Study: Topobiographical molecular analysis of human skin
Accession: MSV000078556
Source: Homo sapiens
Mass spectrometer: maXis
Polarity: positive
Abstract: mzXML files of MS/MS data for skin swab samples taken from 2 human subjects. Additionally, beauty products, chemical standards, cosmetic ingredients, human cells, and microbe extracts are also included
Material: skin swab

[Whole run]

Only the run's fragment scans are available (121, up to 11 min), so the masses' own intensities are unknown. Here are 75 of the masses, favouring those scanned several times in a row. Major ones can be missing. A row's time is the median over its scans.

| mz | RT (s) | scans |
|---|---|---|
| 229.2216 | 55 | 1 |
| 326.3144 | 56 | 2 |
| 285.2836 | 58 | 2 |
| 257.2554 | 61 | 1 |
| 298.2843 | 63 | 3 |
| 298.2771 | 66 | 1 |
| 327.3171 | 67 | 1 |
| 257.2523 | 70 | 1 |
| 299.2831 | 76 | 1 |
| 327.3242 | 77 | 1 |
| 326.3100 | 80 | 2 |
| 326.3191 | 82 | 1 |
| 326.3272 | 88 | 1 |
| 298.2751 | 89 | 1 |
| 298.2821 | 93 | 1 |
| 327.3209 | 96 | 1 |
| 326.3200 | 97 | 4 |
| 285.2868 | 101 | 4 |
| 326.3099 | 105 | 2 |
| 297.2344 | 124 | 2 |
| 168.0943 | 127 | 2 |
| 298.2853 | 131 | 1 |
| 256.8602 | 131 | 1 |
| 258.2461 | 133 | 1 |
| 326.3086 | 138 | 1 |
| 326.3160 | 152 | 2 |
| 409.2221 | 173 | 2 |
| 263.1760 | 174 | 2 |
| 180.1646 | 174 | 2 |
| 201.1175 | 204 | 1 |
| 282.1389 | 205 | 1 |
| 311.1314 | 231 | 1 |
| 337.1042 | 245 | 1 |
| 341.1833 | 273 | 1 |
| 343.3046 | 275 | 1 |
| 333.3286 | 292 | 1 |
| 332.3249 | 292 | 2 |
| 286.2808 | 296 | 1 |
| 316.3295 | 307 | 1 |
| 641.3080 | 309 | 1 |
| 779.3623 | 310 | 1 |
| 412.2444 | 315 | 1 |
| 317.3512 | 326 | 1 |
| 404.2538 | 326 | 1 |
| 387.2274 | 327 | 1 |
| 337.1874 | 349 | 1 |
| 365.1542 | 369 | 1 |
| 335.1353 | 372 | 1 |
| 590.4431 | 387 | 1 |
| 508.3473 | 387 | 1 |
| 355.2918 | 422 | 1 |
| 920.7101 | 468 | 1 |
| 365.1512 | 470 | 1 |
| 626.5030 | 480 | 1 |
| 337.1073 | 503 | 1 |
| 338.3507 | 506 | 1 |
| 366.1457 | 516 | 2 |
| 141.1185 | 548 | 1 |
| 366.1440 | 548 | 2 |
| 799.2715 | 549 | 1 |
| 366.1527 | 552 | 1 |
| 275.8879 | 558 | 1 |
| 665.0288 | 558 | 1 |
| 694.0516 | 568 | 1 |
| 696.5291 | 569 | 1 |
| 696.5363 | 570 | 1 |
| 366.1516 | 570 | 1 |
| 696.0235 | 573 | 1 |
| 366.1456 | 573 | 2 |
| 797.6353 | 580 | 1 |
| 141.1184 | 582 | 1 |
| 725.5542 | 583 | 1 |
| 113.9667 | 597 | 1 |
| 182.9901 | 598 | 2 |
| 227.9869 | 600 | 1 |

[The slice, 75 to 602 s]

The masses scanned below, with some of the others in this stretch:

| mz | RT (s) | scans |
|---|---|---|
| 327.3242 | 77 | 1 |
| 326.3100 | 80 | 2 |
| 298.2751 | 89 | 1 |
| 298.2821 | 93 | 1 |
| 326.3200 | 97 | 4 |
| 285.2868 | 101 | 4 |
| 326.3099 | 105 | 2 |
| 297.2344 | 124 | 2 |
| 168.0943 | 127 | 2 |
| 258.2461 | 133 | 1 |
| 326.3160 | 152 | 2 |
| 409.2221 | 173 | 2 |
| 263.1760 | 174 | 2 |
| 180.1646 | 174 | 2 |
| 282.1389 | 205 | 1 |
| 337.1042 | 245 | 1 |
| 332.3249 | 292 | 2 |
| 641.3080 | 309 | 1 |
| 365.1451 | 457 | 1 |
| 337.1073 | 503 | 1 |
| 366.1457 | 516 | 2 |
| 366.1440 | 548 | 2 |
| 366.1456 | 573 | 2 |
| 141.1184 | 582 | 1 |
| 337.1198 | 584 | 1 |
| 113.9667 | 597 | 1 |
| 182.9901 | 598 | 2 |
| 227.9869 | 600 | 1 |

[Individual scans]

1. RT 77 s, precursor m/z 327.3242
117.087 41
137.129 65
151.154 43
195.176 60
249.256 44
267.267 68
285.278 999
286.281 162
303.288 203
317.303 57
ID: Ion formula probably C21H43O2+. A better scan would help confirm this.
Chance of each structure for C21H42O2 [M+H]+:
- propyl octadecanoate, CCCCCCCCCCCCCCCCCC(=O)OCCC 0.15
- propan-2-yl octadecanoate, CCCCCCCCCCCCCCCCCC(=O)OC(C)C 0.07
- Pentadecyl hexanoate, CCCCCCCCCCCCCCCOC(=O)CCCCC 0.04
- none of these 0.74
Fragment ions:
- 285.278 C18H37O2+ loss of C3H6
- 267.267 C18H35O+ loss of C3H8O
- 249.256 C18H33+

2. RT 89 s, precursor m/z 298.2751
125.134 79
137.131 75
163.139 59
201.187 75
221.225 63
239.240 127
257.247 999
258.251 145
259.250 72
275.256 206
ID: Ion formula probably C18H36NO2+. A better scan would help confirm this.
Fragment ions:
- 257.247 C16H33O2+ loss of C2H3N
- 221.225 C16H29+ loss of C2H7NO2
- 137.131 C10H17+

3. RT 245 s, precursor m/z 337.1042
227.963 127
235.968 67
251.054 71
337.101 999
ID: Ion formula probably C18H18NaO5+. Another ion of the same compound would help confirm this.

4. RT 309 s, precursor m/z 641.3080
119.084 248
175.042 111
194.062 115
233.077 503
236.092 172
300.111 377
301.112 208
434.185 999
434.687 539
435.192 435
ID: Ion formula probably C30H50NaO13+. Another ion of the same compound would help confirm this.
Fragment ions:
- 435.192 C21H32NaO8+
- 301.112 C10H21O10+

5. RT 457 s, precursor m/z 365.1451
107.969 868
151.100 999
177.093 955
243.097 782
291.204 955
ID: Ion formula probably C19H22N2NaO4+. Another ion of the same compound would help confirm this.

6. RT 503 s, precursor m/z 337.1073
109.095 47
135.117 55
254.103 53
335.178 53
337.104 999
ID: Ion formula probably C18H18NaO5+. Another ion of the same compound would help confirm this.

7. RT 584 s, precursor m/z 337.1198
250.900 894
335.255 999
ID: Ion formula probably C16H23ClNaO4+. Another ion of the same compound would help confirm this.

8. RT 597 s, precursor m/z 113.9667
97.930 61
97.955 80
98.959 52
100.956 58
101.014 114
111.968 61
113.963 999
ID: Reads as inorganic or metal-containing ion.

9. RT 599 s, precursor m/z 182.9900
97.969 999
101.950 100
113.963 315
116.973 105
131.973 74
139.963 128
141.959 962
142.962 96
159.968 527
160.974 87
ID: Reads as inorganic or metal-containing ion.

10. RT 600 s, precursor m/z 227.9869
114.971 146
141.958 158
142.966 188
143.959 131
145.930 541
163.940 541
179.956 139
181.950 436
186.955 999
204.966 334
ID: Reads as inorganic or metal-containing ion.

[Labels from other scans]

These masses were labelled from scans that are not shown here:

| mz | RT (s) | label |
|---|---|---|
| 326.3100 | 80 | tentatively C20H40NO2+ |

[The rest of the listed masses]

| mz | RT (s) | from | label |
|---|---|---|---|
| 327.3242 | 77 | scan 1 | tentatively C21H43O2+ |
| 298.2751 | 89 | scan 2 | tentatively C18H36NO2+ |
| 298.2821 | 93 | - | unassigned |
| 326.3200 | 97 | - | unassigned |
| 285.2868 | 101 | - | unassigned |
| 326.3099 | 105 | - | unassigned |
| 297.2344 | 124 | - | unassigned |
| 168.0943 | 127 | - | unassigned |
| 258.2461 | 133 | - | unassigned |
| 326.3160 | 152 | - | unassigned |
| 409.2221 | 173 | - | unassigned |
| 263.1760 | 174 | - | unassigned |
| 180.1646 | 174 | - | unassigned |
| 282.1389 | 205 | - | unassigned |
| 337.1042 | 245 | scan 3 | tentatively C18H18NaO5+ |
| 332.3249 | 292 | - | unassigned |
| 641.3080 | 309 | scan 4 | tentatively C30H50NaO13+ |
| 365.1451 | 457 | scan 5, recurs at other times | tentatively C19H22N2NaO4+ (perhaps background, or a peak's tail) |
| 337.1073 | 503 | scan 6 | tentatively C18H18NaO5+ |
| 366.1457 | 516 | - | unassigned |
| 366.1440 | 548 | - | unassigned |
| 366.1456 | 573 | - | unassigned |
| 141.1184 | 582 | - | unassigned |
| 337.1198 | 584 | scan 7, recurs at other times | tentatively C16H23ClNaO4+ (perhaps background, or a peak's tail) |
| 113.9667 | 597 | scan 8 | probably an inorganic or metal-containing ion |
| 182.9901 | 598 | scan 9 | probably an inorganic or metal-containing ion |
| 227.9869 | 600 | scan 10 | probably an inorganic or metal-containing ion |